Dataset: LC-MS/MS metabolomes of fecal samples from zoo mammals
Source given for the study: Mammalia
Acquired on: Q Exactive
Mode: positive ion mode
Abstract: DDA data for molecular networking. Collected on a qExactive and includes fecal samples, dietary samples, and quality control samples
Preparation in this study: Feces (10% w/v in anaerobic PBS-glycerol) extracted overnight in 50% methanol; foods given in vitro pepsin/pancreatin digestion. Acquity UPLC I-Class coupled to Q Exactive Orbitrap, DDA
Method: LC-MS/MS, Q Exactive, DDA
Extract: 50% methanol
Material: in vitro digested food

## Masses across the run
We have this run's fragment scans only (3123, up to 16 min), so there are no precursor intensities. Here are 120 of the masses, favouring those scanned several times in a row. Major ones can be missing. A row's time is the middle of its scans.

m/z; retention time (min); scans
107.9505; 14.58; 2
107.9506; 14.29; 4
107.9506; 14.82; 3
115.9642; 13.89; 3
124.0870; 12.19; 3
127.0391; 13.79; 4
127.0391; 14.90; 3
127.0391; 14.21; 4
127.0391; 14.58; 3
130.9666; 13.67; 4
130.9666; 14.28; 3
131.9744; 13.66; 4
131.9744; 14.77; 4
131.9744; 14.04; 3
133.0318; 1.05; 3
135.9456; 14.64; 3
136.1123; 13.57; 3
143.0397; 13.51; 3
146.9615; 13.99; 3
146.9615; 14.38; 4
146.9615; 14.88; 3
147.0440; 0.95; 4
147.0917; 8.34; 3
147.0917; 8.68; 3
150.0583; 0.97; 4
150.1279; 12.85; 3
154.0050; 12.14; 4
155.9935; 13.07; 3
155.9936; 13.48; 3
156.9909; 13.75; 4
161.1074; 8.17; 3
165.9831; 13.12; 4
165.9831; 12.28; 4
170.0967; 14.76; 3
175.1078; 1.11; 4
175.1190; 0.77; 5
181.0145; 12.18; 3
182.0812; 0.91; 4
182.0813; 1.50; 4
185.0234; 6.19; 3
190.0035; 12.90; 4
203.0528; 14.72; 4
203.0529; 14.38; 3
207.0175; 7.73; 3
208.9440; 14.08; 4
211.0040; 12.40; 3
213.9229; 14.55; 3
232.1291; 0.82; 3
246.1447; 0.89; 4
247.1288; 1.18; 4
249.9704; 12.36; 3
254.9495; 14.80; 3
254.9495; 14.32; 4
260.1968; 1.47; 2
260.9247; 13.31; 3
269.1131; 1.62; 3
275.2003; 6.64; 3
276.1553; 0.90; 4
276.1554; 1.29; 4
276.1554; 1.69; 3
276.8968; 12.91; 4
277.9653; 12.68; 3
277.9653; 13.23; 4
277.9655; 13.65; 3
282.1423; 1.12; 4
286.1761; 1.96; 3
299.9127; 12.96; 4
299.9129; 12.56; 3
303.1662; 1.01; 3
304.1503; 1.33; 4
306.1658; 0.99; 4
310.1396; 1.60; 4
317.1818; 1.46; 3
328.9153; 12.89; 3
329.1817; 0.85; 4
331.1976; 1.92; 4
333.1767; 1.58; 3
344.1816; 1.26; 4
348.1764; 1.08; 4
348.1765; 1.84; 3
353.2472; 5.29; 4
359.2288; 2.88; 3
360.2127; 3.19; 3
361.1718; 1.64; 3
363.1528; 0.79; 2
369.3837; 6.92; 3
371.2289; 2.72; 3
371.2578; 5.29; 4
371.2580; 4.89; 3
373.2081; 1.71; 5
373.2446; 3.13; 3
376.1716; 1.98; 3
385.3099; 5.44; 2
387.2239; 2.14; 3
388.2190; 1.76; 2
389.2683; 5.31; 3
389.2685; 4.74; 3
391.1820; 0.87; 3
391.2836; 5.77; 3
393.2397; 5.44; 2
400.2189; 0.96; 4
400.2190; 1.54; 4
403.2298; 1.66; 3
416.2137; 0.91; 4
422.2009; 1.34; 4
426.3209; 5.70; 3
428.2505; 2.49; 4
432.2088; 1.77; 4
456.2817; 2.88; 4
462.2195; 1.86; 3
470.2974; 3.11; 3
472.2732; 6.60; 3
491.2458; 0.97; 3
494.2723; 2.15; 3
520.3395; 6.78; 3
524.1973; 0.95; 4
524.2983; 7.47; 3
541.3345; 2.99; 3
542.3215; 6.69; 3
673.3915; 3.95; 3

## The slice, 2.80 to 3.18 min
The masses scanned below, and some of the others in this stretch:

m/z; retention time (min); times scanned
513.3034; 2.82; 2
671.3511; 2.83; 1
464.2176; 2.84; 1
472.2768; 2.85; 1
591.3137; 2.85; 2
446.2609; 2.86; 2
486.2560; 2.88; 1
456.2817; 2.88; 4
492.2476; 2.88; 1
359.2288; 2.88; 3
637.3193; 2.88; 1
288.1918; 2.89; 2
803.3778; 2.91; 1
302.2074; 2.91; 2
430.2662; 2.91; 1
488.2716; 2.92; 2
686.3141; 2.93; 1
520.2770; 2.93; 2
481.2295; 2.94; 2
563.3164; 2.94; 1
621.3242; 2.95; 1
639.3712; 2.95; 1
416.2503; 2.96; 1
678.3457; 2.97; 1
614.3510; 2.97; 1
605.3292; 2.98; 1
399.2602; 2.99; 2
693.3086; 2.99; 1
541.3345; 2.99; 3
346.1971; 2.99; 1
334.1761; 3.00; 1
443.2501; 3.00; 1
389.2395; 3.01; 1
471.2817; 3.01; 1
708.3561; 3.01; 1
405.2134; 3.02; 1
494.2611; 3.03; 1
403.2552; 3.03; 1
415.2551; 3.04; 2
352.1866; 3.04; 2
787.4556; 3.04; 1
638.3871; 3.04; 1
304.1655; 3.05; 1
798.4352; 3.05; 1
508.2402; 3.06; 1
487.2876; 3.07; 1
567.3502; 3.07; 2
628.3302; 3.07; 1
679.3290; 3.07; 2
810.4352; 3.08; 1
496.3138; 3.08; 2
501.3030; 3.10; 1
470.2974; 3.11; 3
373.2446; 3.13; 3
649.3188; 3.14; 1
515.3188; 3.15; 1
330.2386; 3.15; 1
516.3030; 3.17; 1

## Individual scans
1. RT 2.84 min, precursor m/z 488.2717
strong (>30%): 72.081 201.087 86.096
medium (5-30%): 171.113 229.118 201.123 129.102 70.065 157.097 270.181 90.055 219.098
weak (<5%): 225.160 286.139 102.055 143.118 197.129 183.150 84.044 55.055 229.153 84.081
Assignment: Tentative composition C21H38N5O8+. Confidence 0.55.
Peak formulas, by exact mass: 70.065 C4H8N+; 72.081 C4H10N+; 86.096 C5H12N+; 90.055 C3H8NO2+; 129.102 C6H13N2O+; 157.097 C7H13N2O2+; 171.113 C8H15N2O2+; 201.087 C8H13N2O4+; 201.123 C9H17N2O3+; 219.098 C8H15N2O5+; 225.160 C12H21N2O2+; 229.118 C10H17N2O4+; 270.181 C13H24N3O3+

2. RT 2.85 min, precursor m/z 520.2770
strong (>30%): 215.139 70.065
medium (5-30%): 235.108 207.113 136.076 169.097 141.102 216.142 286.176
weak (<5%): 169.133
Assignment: Tentative composition C25H38N5O7+. Confidence 0.75.
Peak formulas, by exact mass: 70.065 C4H8N+; 136.076 C8H10NO+; 141.102 C7H13N2O+; 169.097 C8H13N2O2+; 207.113 C11H15N2O2+; 215.139 C10H19N2O3+; 235.108 C12H15N2O3+; 286.176 C13H24N3O4+

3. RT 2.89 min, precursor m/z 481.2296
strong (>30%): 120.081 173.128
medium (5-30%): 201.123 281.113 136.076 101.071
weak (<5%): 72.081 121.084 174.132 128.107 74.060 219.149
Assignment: C22H33N4O8+; most likely C22H32N4O8 as [M+H]+. No structure assigned. Confidence 0.99.
Peak formulas, by exact mass: 72.081 C4H10N+; 101.071 C4H9N2O+; 120.081 C8H10N+; 136.076 C8H10NO+; 173.128 C8H17N2O2+; 201.123 C9H17N2O3+; 281.113 C13H17N2O5+
Candidates for C22H32N4O8 [M+H]+, with the chance of each: CC(C)CC(NC(=O)C(N)CO)C(=O)NC(Cc1ccccc1)C(=O)NC(CC(=O)O)C(=O)O (in silico): 15%; CCC(C)C(NC(=O)C(N)CO)C(=O)NC(Cc1ccccc1)C(=O)NC(CC(=O)O)C(=O)O (in silico): 6%; none of these: 79%

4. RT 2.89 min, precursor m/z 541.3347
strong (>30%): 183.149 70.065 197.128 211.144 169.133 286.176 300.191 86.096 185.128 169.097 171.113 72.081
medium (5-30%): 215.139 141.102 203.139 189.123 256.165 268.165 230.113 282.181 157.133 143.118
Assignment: C25H45N6O7+; most likely C25H44N6O7 as [M+H]+. No structure assigned. Confidence 0.94.
Peak formulas, by exact mass: 70.065 C4H8N+; 72.081 C4H10N+; 86.096 C5H12N+; 141.102 C7H13N2O+; 143.118 C7H15N2O+; 157.133 C8H17N2O+; 169.097 C8H13N2O2+; 169.133 C9H17N2O+; 171.113 C8H15N2O2+; 183.149 C10H19N2O+; 185.128 C9H17N2O2+; 189.123 C8H17N2O3+; 197.128 C10H17N2O2+; 203.139 C9H19N2O3+; 211.144 C11H19N2O2+; 215.139 C10H19N2O3+; 230.113 C9H16N3O4+; 256.165 C12H22N3O3+; 268.165 C13H22N3O3+; 282.181 C14H24N3O3+; 286.176 C13H24N3O4+; 300.191 C14H26N3O4+

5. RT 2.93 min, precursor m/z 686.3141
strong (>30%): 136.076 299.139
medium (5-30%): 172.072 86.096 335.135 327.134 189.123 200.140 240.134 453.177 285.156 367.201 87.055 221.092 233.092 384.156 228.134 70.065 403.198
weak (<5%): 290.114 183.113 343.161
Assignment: Tentative composition C32H44N7O10+. Confidence 0.55.
Peak formulas, by exact mass: 70.065 C4H8N+; 86.096 C5H12N+; 87.055 C3H7N2O+; 136.076 C8H10NO+; 172.072 C6H10N3O3+; 189.123 C8H17N2O3+; 200.140 C9H18N3O2+; 221.092 C11H13N2O3+; 228.134 C10H18N3O3+; 233.092 C12H13N2O3+; 240.134 C11H18N3O3+; 285.156 C12H21N4O4+; 290.114 C14H16N3O4+; 299.139 C17H19N2O3+; 327.134 C18H19N2O4+; 335.135 C15H19N4O5+; 367.201 C22H27N2O3+; 384.156 C20H22N3O5+; 403.198 C20H27N4O5+; 453.177 C23H25N4O6+

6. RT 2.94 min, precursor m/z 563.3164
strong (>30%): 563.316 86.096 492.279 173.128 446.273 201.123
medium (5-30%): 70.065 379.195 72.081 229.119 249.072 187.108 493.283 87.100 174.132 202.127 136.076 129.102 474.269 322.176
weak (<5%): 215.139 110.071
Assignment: Comes out with scan 4, and together they fit one molecule, C25H44N6O7, as [M+H]+ there and [M+Na]+ here. That would make the ion C25H44N6NaO7+.
Peak formulas, by exact mass: 70.065 C4H8N+; 72.081 C4H10N+; 86.096 C5H12N+; 110.071 C5H8N3+; 129.102 C6H13N2O+; 136.076 C8H10NO+; 173.128 C8H17N2O2+; 187.108 C8H15N2O3+; 201.123 C9H17N2O3+; 215.139 C10H19N2O3+; 249.072 C8H13N2O7+; 322.176 C16H24N3O4+; 446.273 C21H37N5NaO4+; 474.269 C22H37N5NaO5+ (loss of C3H7NO2); 492.279 C22H39N5NaO6+ (loss of C3H5NO); 563.316 precursor

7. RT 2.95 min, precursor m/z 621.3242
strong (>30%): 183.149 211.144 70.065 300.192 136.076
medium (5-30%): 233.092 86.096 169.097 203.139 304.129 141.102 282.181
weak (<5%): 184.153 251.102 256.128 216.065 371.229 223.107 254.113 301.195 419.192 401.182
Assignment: Tentative composition C29H45N6O9+. Confidence 0.78.
Peak formulas, by exact mass: 70.065 C4H8N+; 86.096 C5H12N+; 136.076 C8H10NO+; 141.102 C7H13N2O+; 169.097 C8H13N2O2+; 183.149 C10H19N2O+; 203.139 C9H19N2O3+; 211.144 C11H19N2O2+; 233.092 C12H13N2O3+; 282.181 C14H24N3O3+; 300.192 C14H26N3O4+; 304.129 C15H18N3O4+

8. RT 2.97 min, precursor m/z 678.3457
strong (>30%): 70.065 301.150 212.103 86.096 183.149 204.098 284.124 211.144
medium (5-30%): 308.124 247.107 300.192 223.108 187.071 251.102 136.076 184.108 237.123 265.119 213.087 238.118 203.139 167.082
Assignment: Tentative composition C31H48N7O10+. Confidence 0.64.
Peak formulas, by exact mass: 70.065 C4H8N+; 86.096 C5H12N+; 136.076 C8H10NO+; 167.082 C8H11N2O2+; 183.149 C10H19N2O+; 184.108 C8H14N3O2+; 187.071 C7H11N2O4+; 203.139 C9H19N2O3+; 204.098 C7H14N3O4+; 211.144 C11H19N2O2+; 212.103 C9H14N3O3+; 213.087 C9H13N2O4+; 223.108 C11H15N2O3+; 237.123 C12H17N2O3+; 238.118 C11H16N3O3+; 247.107 C13H15N2O3+; 251.102 C12H15N2O4+; 284.124 C12H18N3O5+; 300.192 C14H26N3O4+; 301.150 C12H21N4O5+; 308.124 C14H18N3O5+

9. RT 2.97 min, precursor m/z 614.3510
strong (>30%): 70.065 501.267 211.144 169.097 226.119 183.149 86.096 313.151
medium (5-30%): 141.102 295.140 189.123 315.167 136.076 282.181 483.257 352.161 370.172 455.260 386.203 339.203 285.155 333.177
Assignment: Tentative composition C27H48N7O9+. Confidence 0.59.
Peak formulas, by exact mass: 70.065 C4H8N+; 86.096 C5H12N+; 136.076 C8H10NO+; 141.102 C7H13N2O+; 169.097 C8H13N2O2+; 183.149 C10H19N2O+; 189.123 C8H17N2O3+; 211.144 C11H19N2O2+; 226.119 C10H16N3O3+; 282.181 C14H24N3O3+; 295.140 C13H19N4O4+; 313.151 C13H21N4O5+; 315.167 C13H23N4O5+; 333.177 C13H25N4O6+; 339.203 C16H27N4O4+; 370.172 C15H24N5O6+; 386.203 C16H28N5O6+; 455.260 C20H35N6O6+; 483.257 C21H35N6O7+; 501.267 C21H37N6O8+

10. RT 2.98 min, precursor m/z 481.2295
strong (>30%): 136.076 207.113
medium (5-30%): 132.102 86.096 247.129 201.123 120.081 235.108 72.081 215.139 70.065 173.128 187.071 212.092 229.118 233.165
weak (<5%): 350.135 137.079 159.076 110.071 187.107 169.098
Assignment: C22H33N4O8+; most likely C22H32N4O8 as [M+H]+. No structure assigned. This scan alone may not settle the call. Confidence 0.92.
Peak formulas, by exact mass: 70.065 C4H8N+; 72.081 C4H10N+; 86.096 C5H12N+; 120.081 C8H10N+; 132.102 C6H14NO2+; 136.076 C8H10NO+; 159.076 C6H11N2O3+; 173.128 C8H17N2O2+; 187.071 C7H11N2O4+; 201.123 C9H17N2O3+; 207.113 C11H15N2O2+; 212.092 C10H14NO4+; 215.139 C10H19N2O3+; 229.118 C10H17N2O4+; 233.165 C14H21N2O+; 235.108 C12H15N2O3+; 247.129 C10H19N2O5+; 350.135 C16H20N3O6+

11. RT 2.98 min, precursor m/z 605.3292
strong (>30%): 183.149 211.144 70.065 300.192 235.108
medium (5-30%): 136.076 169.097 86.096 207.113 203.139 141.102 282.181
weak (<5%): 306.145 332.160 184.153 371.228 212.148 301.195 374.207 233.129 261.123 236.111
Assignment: C29H45N6O8+; most likely C29H44N6O8 as [M+H]+. No structure assigned. Confidence 0.79.
Peak formulas, by exact mass: 70.065 C4H8N+; 86.096 C5H12N+; 136.076 C8H10NO+; 141.102 C7H13N2O+; 169.097 C8H13N2O2+; 183.149 C10H19N2O+; 203.139 C9H19N2O3+; 207.113 C11H15N2O2+; 211.144 C11H19N2O2+; 235.108 C12H15N2O3+; 282.181 C14H24N3O3+; 300.192 C14H26N3O4+; 306.145 C15H20N3O4+

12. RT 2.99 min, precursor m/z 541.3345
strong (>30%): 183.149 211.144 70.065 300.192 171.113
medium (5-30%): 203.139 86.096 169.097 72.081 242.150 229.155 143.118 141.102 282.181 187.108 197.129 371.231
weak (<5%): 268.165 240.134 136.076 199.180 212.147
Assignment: C25H45N6O7+; most likely C25H44N6O7 as [M+H]+. No structure assigned. Confidence 0.97.
Peak formulas, by exact mass: 70.065 C4H8N+; 72.081 C4H10N+; 86.096 C5H12N+; 136.076 C8H10NO+; 141.102 C7H13N2O+; 143.118 C7H15N2O+; 169.097 C8H13N2O2+; 171.113 C8H15N2O2+; 183.149 C10H19N2O+; 187.108 C8H15N2O3+; 197.129 C10H17N2O2+; 199.180 C11H23N2O+; 203.139 C9H19N2O3+; 211.144 C11H19N2O2+; 229.155 C11H21N2O3+; 240.134 C11H18N3O3+; 242.150 C11H20N3O3+; 268.165 C13H22N3O3+; 282.181 C14H24N3O3+; 300.192 C14H26N3O4+

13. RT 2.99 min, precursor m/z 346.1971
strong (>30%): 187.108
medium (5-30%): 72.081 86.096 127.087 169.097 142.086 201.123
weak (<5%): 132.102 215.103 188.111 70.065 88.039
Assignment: Tentatively Asp-Val-Leu, CC(C)CC(NC(=O)C(NC(=O)C(N)CC(=O)O)C(C)C)C(=O)O or a related isomer (C15H27N3O6, [M+H]+). Confidence 0.51.
Peak formulas, by exact mass: 72.081 C4H10N+; 86.096 C5H12N+; 127.087 C6H11N2O+; 132.102 C6H14NO2+; 142.086 C7H12NO2+; 169.097 C8H13N2O2+; 187.108 C8H15N2O3+; 201.123 C9H17N2O3+; 215.103 C9H15N2O4+
Candidates for C15H27N3O6 [M+H]+, with the chance of each: Asp-Val-Leu, CC(C)CC(NC(=O)C(NC(=O)C(N)CC(=O)O)C(C)C)C(=O)O: 29%; Asp-Val-Ile, CCC(C)C(NC(=O)C(NC(=O)C(N)CC(=O)O)C(C)C)C(=O)O: 12%; none of these: 59%

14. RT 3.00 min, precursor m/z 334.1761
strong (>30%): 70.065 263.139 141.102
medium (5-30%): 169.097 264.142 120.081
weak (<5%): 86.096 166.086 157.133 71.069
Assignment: [M+H]+ of C17H23N3O4; probably Ala-Pro-Phe, CC(N)C(=O)N1CCCC1C(=O)NC(Cc1ccccc1)C(=O)O or a near isomer. Confidence 0.74.
Peak formulas, by exact mass: 70.065 C4H8N+; 86.096 C5H12N+; 120.081 C8H10N+; 141.102 C7H13N2O+; 169.097 C8H13N2O2+; 263.139 C14H19N2O3+ (loss of C3H5NO)

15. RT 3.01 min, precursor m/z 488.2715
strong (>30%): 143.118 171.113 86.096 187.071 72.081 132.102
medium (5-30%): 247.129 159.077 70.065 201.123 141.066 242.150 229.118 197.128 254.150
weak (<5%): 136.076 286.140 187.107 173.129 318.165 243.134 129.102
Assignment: C21H38N5O8+; most likely C21H37N5O8 as [M+H]+. No structure assigned. Confidence 0.84.
Peak formulas, by exact mass: 70.065 C4H8N+; 72.081 C4H10N+; 86.096 C5H12N+; 132.102 C6H14NO2+; 136.076 C8H10NO+; 141.066 C6H9N2O2+; 143.118 C7H15N2O+; 159.077 C6H11N2O3+; 171.113 C8H15N2O2+; 187.071 C7H11N2O4+; 187.107 C8H15N2O3+; 197.128 C10H17N2O2+; 201.123 C9H17N2O3+; 229.118 C10H17N2O4+; 242.150 C11H20N3O3+; 247.129 C10H19N2O5+; 254.150 C12H20N3O3+; 286.140 C12H20N3O5+

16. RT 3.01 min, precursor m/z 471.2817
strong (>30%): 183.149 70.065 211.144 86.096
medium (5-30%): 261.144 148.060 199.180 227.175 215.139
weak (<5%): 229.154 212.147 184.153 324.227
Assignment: C22H39N4O7+; most likely C22H38N4O7 as [M+H]+. No structure assigned. Confidence 0.95.
Peak formulas, by exact mass: 70.065 C4H8N+; 86.096 C5H12N+; 148.060 C5H10NO4+; 183.149 C10H19N2O+; 199.180 C11H23N2O+; 211.144 C11H19N2O2+; 215.139 C10H19N2O3+; 227.175 C12H23N2O2+; 261.144 C11H21N2O5+

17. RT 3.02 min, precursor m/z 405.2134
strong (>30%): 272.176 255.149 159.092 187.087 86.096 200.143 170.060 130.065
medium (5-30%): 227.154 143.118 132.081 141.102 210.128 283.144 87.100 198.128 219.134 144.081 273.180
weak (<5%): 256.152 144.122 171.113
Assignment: Tentatively CCC(C)C(NC(=O)C(N)Cc1c[nH]c2ccccc12)C(=O)NC(CO)C(=O)O or a related isomer (C20H28N4O5, [M+H]+). Confidence 0.52. Likely class: Polypeptides.
Peak formulas, by exact mass: 86.096 C5H12N+; 130.065 C9H8N+; 132.081 C9H10N+; 141.102 C7H13N2O+; 143.118 C7H15N2O+; 144.081 C10H10N+; 159.092 C10H11N2+; 170.060 C11H8NO+; 187.087 C11H11N2O+; 198.128 C14H16N+; 200.143 C14H18N+; 210.128 C15H16N+; 219.134 C9H19N2O4+; 227.154 C15H19N2+; 255.149 C16H19N2O+; 272.176 C16H22N3O+; 283.144 C17H19N2O2+
Candidates for C20H28N4O5 [M+H]+, with the chance of each: CCC(C)C(NC(=O)C(N)Cc1c[nH]c2ccccc12)C(=O)NC(CO)C(=O)O: 14%; CC(C)CC(NC(=O)C(N)Cc1c[nH]c2ccccc12)C(=O)NC(CO)C(=O)O: 5%; none of these: 81%

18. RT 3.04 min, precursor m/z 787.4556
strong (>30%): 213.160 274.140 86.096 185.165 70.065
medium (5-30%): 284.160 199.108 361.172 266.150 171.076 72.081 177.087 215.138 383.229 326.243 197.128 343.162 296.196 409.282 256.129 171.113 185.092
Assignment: By mass alone: 171.113 C8H15N2O2+, 171.076 C7H11N2O3+, 86.096 C5H12N+, 72.081 C4H10N+, 70.065 C4H8N+. Commonly read as 86.096 (leucine or isoleucine immonium), 70.065 (proline immonium), though other structures fit.

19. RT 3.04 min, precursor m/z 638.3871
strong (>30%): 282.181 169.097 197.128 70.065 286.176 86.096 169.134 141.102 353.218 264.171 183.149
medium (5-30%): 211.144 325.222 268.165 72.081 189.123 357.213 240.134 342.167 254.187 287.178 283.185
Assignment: C30H52N7O8+; most likely C30H51N7O8 as [M+H]+. No structure assigned. Confidence 0.76.
Peak formulas, by exact mass: 70.065 C4H8N+; 72.081 C4H10N+; 86.096 C5H12N+; 141.102 C7H13N2O+; 169.097 C8H13N2O2+; 169.134 C9H17N2O+; 183.149 C10H19N2O+; 189.123 C8H17N2O3+; 197.128 C10H17N2O2+; 211.144 C11H19N2O2+; 240.134 C11H18N3O3+; 254.187 C13H24N3O2+; 264.171 C14H22N3O2+; 268.165 C13H22N3O3+; 282.181 C14H24N3O3+; 286.176 C13H24N3O4+; 357.213 C16H29N4O5+

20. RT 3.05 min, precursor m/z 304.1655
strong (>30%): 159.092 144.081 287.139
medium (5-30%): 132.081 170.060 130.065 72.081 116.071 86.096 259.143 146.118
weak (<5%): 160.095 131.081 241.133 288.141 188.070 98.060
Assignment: [M+H]+ of C16H21N3O3; probably tryptophylvaline, CC(C)C(NC(=O)C(N)Cc1c[nH]c2ccccc12)C(=O)O or a near isomer. Confidence 0.75. Likely class: Carboxylic acids and derivatives.
Peak formulas, by exact mass: 72.081 C4H10N+; 86.096 C5H12N+; 116.071 C5H10NO2+; 130.065 C9H8N+; 132.081 C9H10N+; 144.081 C10H10N+; 146.118 C7H16NO2+; 159.092 C10H11N2+; 170.060 C11H8NO+; 259.143 C15H19N2O2+ (loss of CH3NO); 287.139 C16H19N2O3+ (loss of NH3)

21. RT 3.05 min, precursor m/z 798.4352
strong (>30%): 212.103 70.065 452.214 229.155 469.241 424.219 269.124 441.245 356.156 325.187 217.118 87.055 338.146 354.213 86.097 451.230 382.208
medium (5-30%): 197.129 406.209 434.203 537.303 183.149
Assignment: By mass alone: 87.055 C3H7N2O+, 86.097 C5H12N+, 70.065 C4H8N+. Commonly read as 86.097 (leucine or isoleucine immonium), 70.065 (proline immonium), though other structures fit.

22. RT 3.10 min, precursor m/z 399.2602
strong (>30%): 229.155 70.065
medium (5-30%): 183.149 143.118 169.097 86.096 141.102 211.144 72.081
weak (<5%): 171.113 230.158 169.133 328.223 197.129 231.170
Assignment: Tentatively CCC(C)C(NC(=O)C1CCCN1C(=O)C(NC(=O)C(C)N)C(C)C)C(=O)O or a related isomer (C19H34N4O5, [M+H]+). Confidence 0.52.
Peak formulas, by exact mass: 70.065 C4H8N+; 72.081 C4H10N+; 86.096 C5H12N+; 141.102 C7H13N2O+; 143.118 C7H15N2O+; 169.097 C8H13N2O2+; 183.149 C10H19N2O+; 211.144 C11H19N2O2+; 229.155 C11H21N2O3+
Candidates for C19H34N4O5 [M+H]+, with the chance of each: CCC(C)C(NC(=O)C1CCCN1C(=O)C(NC(=O)C(C)N)C(C)C)C(=O)O: 36%; CC(C)CC(NC(=O)C1CCCN1C(=O)C(NC(=O)C(C)N)C(C)C)C(=O)O (in silico): 3%; none of these: 61%

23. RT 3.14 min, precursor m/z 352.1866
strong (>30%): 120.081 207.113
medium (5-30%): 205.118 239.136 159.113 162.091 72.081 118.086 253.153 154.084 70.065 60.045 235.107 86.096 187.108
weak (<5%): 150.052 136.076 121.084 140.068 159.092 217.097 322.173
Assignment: [M+H]+ of C17H25N3O5; probably Phe-Ser-Val, CC(C)C(NC(=O)C(CO)NC(=O)C(N)Cc1ccccc1)C(=O)O or a near isomer. Confidence 0.74.
Peak formulas, by exact mass: 60.045 C2H6NO+; 70.065 C4H8N+; 72.081 C4H10N+; 86.096 C5H12N+; 118.086 C5H12NO2+; 120.081 C8H10N+; 136.076 C8H10NO+; 159.113 C7H15N2O2+; 162.091 C10H12NO+; 187.108 C8H15N2O3+; 205.118 C8H17N2O4+; 207.113 C11H15N2O2+; 235.107 C12H15N2O3+

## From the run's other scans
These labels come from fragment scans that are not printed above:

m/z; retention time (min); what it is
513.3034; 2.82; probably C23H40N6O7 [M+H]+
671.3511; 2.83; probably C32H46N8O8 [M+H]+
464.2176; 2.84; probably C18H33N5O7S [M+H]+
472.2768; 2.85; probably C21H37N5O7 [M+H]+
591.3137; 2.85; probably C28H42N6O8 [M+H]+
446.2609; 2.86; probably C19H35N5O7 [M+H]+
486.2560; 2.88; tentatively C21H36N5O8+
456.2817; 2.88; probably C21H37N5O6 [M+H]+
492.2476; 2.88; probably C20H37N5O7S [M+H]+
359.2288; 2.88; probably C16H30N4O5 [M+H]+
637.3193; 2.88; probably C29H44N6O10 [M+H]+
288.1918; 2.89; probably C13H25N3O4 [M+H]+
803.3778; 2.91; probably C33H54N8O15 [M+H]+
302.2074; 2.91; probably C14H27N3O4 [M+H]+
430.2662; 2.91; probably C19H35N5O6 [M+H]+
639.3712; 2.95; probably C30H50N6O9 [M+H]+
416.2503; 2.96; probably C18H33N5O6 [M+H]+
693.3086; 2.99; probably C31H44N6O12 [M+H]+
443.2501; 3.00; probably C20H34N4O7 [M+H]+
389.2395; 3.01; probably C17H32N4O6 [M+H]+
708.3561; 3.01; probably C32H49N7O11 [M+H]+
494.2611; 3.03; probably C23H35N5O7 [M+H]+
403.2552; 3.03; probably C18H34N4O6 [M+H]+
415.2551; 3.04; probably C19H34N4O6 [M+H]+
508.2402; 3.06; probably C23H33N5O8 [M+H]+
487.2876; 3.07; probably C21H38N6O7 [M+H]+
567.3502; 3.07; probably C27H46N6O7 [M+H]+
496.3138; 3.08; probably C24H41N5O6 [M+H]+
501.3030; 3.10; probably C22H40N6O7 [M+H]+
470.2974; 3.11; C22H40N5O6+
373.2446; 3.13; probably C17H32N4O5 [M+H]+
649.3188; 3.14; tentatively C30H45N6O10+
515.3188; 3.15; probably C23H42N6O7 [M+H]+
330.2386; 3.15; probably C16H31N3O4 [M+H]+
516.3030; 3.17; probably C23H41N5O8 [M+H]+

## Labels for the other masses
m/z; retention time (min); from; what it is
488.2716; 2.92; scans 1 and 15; probably C21H37N5O8 [M+H]+
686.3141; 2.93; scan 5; tentatively C32H44N7O10+
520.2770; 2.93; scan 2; tentatively C25H38N5O7+
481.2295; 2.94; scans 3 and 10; probably C22H32N4O8 [M+H]+
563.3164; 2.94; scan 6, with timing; probably [M+Na]+ of the molecule that gives 541.3345 (C25H44N6O7)
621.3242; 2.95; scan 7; tentatively C29H45N6O9+
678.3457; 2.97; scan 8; tentatively C31H48N7O10+
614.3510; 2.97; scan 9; tentatively C27H48N7O9+
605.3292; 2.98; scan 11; probably C29H44N6O8 [M+H]+
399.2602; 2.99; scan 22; tentatively CCC(C)C(NC(=O)C1CCCN1C(=O)C(NC(=O)C(C)N)C(C)C)C(=O)O or an isomer, C19H34N4O5 [M+H]+
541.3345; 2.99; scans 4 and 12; probably C25H44N6O7 [M+H]+
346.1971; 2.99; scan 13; tentatively Asp-Val-Leu or an isomer, C15H27N3O6 [M+H]+
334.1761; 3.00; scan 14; likely Ala-Pro-Phe or an isomer, C17H23N3O4 [M+H]+
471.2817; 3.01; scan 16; probably C22H38N4O7 [M+H]+
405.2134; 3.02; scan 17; tentatively CCC(C)C(NC(=O)C(N)Cc1c[nH]c2ccccc12)C(=O)NC(CO)C(=O)O or an isomer, C20H28N4O5 [M+H]+
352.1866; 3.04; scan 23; likely Phe-Ser-Val or an isomer, C17H25N3O5 [M+H]+
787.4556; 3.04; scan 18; unlabelled
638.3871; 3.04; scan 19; probably C30H51N7O8 [M+H]+
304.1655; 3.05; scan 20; likely tryptophylvaline or an isomer, C16H21N3O3 [M+H]+
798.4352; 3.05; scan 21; unlabelled
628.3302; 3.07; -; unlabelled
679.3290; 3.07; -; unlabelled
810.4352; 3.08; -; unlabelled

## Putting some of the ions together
- At 2.99 min, 2 masses probably come from one molecule, C25H44N6O7: 541.3345 [M+H]+ and 563.3164 [M+Na]+.